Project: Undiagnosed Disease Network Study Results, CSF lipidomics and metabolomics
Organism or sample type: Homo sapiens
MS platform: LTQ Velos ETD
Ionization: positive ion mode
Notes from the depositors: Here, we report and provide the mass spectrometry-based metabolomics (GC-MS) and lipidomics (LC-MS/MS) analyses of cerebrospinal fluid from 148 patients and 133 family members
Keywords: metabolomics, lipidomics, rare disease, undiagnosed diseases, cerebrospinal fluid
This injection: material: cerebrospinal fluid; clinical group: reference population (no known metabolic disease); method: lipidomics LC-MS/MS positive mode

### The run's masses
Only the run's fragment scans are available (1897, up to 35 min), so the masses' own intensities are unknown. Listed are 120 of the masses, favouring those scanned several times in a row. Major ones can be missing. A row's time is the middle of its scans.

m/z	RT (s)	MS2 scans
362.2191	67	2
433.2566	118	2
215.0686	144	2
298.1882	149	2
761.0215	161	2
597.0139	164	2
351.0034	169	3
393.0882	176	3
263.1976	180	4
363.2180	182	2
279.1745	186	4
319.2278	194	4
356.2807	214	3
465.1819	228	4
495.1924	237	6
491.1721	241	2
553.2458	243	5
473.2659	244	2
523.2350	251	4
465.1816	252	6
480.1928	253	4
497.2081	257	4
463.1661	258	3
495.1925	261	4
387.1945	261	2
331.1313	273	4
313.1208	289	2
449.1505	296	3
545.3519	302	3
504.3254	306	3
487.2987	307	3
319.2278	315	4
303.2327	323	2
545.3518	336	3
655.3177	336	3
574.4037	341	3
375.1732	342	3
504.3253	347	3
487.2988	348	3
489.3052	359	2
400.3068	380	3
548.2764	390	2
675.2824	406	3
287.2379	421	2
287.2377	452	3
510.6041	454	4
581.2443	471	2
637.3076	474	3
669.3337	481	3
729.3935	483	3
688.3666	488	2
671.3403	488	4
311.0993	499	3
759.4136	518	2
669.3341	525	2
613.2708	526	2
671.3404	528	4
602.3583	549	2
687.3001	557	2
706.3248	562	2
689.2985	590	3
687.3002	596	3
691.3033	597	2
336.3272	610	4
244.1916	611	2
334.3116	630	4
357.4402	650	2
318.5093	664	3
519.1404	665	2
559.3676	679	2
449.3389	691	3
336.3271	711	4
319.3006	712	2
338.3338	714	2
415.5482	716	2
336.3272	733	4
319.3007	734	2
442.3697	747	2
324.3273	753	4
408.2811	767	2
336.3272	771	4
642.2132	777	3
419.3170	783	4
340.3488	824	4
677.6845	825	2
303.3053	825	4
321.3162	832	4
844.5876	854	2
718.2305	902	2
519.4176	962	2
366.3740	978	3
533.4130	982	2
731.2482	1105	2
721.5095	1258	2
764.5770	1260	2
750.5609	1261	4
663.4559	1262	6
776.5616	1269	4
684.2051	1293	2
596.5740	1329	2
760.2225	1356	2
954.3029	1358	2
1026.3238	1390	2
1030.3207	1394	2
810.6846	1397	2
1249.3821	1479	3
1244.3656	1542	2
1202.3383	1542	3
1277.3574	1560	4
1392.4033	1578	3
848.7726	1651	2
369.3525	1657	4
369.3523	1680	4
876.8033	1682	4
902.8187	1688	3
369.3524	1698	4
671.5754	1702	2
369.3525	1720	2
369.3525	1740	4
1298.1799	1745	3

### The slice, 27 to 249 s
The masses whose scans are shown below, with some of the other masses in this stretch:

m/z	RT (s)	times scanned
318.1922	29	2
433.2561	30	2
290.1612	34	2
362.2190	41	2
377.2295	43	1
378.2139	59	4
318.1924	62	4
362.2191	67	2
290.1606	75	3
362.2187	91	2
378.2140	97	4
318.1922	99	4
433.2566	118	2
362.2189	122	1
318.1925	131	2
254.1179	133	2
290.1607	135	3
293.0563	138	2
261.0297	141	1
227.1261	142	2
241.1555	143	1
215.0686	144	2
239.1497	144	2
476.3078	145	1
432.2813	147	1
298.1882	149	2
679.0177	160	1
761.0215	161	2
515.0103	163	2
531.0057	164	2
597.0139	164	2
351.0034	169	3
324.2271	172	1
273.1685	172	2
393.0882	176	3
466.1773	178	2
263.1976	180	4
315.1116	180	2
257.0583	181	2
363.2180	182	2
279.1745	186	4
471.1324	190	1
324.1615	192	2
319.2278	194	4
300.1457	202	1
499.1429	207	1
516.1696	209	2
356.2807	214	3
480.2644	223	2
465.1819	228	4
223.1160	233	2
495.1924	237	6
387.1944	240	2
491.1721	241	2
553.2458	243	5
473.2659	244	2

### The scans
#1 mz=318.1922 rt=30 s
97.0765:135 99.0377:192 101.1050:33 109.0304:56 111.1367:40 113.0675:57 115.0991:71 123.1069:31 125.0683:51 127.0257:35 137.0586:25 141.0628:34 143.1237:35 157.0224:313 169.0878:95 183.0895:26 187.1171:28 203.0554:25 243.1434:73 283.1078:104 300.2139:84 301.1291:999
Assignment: Ion formula C15H28NO6+; adduct and structure open. A better scan would help confirm this. Some main peaks are unassigned, so the spectrum may be mixed.

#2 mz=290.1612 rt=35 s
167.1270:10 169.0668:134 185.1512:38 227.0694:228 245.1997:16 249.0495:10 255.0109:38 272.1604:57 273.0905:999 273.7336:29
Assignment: Ion formula C13H24NO6+; adduct and structure open. A better scan would help confirm this. Some main peaks are unassigned, so the spectrum may be mixed.

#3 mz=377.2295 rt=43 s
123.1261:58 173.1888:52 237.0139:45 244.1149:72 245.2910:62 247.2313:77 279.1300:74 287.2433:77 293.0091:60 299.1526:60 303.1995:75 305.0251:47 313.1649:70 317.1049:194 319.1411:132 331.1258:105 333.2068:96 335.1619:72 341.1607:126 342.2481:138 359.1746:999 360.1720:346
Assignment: Best ion formula, uncertain: C20H34NaO5+. A better scan would help confirm this. Some main peaks are unassigned, so the spectrum may be mixed.

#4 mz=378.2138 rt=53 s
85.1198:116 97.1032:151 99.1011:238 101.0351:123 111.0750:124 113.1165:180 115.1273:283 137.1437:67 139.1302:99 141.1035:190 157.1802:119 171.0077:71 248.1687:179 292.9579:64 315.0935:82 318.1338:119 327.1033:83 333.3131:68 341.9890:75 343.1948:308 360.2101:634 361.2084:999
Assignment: Ion formula C17H32NO8+; adduct and structure open. A better scan would help confirm this.

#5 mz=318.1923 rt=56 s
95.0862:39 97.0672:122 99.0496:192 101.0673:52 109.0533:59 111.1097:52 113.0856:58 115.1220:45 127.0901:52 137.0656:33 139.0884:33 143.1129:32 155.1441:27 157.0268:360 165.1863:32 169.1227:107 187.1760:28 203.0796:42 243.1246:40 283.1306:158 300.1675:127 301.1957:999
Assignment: Ion formula C15H28NO6+; adduct and structure open. A better scan would help confirm this. Some main peaks are unassigned, so the spectrum may be mixed.

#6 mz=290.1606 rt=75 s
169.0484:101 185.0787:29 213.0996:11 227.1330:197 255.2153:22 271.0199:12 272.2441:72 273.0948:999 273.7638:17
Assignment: Ion formula C13H24NO6+; adduct and structure open. A better scan would help confirm this. Some main peaks are unassigned, so the spectrum may be mixed.

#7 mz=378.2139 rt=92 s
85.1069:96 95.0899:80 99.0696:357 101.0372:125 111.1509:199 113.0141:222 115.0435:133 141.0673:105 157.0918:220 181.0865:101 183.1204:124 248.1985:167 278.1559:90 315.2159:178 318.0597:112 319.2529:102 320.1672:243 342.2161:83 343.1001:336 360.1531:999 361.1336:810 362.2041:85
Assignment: Best ion formula, uncertain: C17H32NO8+. A better scan would help confirm this. Some main peaks are unassigned, so the spectrum may be mixed.

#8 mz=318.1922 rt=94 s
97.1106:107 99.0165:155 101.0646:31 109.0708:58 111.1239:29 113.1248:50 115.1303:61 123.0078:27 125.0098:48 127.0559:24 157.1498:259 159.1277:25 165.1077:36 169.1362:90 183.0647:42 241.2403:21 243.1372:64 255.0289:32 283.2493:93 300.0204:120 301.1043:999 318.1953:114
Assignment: Ion formula C15H28NO6+; adduct and structure open. A better scan would help confirm this. Some main peaks are unassigned, so the spectrum may be mixed.

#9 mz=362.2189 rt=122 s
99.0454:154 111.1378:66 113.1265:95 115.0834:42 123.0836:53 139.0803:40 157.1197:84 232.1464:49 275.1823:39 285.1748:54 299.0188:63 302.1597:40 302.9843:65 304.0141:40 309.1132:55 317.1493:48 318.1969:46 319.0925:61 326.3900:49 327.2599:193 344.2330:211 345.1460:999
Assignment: Ion formula C17H32NO7+; adduct and structure open. A better scan would help confirm this. Some main peaks are unassigned, so the spectrum may be mixed.

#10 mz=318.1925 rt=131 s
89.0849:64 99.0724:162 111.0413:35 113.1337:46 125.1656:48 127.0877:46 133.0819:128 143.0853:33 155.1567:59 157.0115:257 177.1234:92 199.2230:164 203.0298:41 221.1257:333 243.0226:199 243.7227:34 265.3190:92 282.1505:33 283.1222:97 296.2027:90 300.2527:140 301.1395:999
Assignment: Ion formula C15H28NO6+; adduct and structure open. A better scan would help confirm this. Some main peaks are unassigned, so the spectrum may be mixed.

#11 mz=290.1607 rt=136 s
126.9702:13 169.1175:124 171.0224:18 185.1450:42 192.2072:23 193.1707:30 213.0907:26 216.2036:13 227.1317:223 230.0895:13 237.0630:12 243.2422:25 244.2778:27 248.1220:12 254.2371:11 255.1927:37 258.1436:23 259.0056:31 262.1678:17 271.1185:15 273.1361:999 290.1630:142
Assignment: Ion formula C13H24NO6+; adduct and structure open. A better scan would help confirm this.

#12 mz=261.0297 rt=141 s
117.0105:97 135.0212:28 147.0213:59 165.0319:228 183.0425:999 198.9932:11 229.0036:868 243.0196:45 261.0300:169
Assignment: Likely metal adduct ion. Estimated probability 0.72.

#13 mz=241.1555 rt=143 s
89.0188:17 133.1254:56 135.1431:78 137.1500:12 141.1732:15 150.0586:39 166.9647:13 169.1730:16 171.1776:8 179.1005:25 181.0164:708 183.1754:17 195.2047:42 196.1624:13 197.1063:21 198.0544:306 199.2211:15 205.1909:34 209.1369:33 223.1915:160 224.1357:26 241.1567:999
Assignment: Best ion formula, uncertain: C12H21N2O3+. A better scan would help confirm this.

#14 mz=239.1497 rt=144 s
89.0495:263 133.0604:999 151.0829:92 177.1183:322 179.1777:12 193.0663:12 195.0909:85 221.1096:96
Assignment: Ion formula C10H23O6+; adduct and structure open. A better scan would help confirm this. Some main peaks are unassigned, so the spectrum may be mixed.

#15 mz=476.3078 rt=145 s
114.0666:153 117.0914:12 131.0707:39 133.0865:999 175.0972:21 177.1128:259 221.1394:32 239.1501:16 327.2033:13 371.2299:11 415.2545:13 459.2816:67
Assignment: [M+NH4]+ of C20H42O11, probably decaethylene glycol, OCCOCCOCCOCCOCCOCCOCCOCCOCCOCCO. Estimated probability 0.86. Class: Organooxygen compounds.
Possible structures for C20H42O11 [M+NH4]+ (probability):
  decaethylene glycol, OCCOCCOCCOCCOCCOCCOCCOCCOCCOCCO (0.86)
  not listed (0.14)
Assigned peaks:
  459.2816 C20H43O11+ (NH3 lost)
  177.1128 C8H17O4+ (*CCOCCOCCOCCO)
  133.0865 C6H13O3+ (*CCOCCOCCO)

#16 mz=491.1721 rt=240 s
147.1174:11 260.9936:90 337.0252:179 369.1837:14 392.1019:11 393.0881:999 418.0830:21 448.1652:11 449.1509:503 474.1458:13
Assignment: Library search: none. No formula scored well.

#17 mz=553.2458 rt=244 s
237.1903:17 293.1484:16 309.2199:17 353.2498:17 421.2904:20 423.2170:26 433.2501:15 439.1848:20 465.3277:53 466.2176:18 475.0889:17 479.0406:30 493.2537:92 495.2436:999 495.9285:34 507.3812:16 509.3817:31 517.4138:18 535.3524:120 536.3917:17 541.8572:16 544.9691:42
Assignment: Best ion formula, uncertain: C29H38NaO9+. A better scan would help confirm this. Some main peaks are unassigned, so the spectrum may be mixed.

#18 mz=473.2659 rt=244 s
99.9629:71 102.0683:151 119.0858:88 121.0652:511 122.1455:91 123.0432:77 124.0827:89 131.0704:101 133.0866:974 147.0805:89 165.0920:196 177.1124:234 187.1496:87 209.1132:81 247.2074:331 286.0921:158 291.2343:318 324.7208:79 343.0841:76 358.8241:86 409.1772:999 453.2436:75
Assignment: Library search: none. No formula scored well. Fragments with one fitting formula: 133.0866 C6H13O3+, 121.0652 C8H9O+, 119.0858 C9H11+.

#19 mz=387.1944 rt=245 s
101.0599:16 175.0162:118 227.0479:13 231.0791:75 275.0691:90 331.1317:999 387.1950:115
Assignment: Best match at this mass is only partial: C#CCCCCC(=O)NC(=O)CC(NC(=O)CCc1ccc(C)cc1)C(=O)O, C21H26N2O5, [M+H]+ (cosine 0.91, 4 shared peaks). Candidate ion formulas, none certain: C19H32O6P+ 0.55; C24H28NaO3+ 0.08. If right, neutral C19H31O6P, [M+H]+. Under C19H32O6P+: peaks explained: 331.1317 C15H24O6P+, 275.0691 C11H16O6P+, 231.0791 C10H16O4P+, 175.0162 C6H8O4P+. Precursor loses C4H8 to 331.1317.

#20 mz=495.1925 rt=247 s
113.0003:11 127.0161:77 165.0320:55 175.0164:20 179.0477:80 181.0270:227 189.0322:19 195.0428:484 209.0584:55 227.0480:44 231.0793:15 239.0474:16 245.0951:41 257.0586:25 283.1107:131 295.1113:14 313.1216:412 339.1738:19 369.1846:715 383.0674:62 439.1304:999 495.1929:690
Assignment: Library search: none. Candidate ion formulas, none certain: C21H37O9P2+ 0.66. If right, neutral C21H36O9P2, [M+H]+. Under C21H37O9P2+: fragments: 439.1304 C17H29O9P2+, 383.0674 C13H21O9P2+, 369.1846 C19H30O5P+, 313.1216 C15H22O5P+, 283.1107 C14H20O4P+, 245.0951 C11H18O4P+, 227.0480 C10H12O4P+, 209.0584 C7H14O5P+, 195.0428 C6H12O5P+, 181.0270 C5H10O5P+, 179.0477 C6H12O4P+, 165.0320 C5H10O4P+, 127.0161 C2H8O4P+. Precursor loses C4H8 to 439.1304.

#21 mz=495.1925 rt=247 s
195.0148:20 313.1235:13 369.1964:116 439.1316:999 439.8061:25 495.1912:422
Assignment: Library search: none. Candidate ion formulas, none certain: C30H27N2O5+ 0.17. Precursor loses C4H8 to 439.1316.

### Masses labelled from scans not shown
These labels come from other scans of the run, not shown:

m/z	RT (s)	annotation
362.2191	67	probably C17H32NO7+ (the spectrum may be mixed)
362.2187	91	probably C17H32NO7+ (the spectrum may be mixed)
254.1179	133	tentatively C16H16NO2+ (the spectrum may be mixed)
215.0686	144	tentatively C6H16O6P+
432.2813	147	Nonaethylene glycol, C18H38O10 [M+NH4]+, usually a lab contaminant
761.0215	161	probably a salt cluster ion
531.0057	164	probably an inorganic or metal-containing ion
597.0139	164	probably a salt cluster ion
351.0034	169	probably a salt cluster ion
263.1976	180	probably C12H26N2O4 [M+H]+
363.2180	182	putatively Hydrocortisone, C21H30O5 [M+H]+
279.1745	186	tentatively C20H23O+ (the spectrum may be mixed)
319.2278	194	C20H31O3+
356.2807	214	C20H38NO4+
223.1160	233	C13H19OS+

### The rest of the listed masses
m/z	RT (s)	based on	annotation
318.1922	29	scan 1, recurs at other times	probably C15H28NO6+ (the spectrum may be mixed) (perhaps background, or a peak's tail)
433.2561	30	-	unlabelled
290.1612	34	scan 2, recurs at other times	probably C13H24NO6+ (the spectrum may be mixed) (perhaps background, or a peak's tail)
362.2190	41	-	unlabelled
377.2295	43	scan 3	tentatively C20H34NaO5+ (the spectrum may be mixed)
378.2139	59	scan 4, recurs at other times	probably C17H32NO8+ (perhaps background, or a peak's tail)
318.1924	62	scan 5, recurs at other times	probably C15H28NO6+ (the spectrum may be mixed) (perhaps background, or a peak's tail)
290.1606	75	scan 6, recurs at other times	probably C13H24NO6+ (the spectrum may be mixed) (perhaps background, or a peak's tail)
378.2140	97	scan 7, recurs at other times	tentatively C17H32NO8+ (the spectrum may be mixed) (perhaps background, or a peak's tail)
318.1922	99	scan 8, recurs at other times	probably C15H28NO6+ (the spectrum may be mixed) (perhaps background, or a peak's tail)
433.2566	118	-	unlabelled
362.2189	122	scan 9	probably C17H32NO7+ (the spectrum may be mixed)
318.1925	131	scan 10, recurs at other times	probably C15H28NO6+ (the spectrum may be mixed) (perhaps background, or a peak's tail)
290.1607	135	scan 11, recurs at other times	probably C13H24NO6+ (perhaps background, or a peak's tail)
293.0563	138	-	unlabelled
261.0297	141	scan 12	probably a metal adduct ion
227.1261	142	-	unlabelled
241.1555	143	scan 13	tentatively C12H21N2O3+
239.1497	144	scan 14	probably C10H23O6+ (the spectrum may be mixed)
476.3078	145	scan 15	likely decaethylene glycol, C20H42O11 [M+NH4]+, usually a lab contaminant
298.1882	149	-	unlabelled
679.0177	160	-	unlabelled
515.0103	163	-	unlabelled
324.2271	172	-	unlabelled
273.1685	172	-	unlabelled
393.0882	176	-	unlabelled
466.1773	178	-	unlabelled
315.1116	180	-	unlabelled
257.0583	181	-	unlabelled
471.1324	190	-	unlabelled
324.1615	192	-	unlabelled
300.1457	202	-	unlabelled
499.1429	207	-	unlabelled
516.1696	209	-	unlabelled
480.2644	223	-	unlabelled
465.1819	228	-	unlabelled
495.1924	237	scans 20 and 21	unlabelled
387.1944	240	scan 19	unlabelled
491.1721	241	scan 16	unlabelled
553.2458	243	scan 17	tentatively C29H38NaO9+ (the spectrum may be mixed)
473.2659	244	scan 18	unlabelled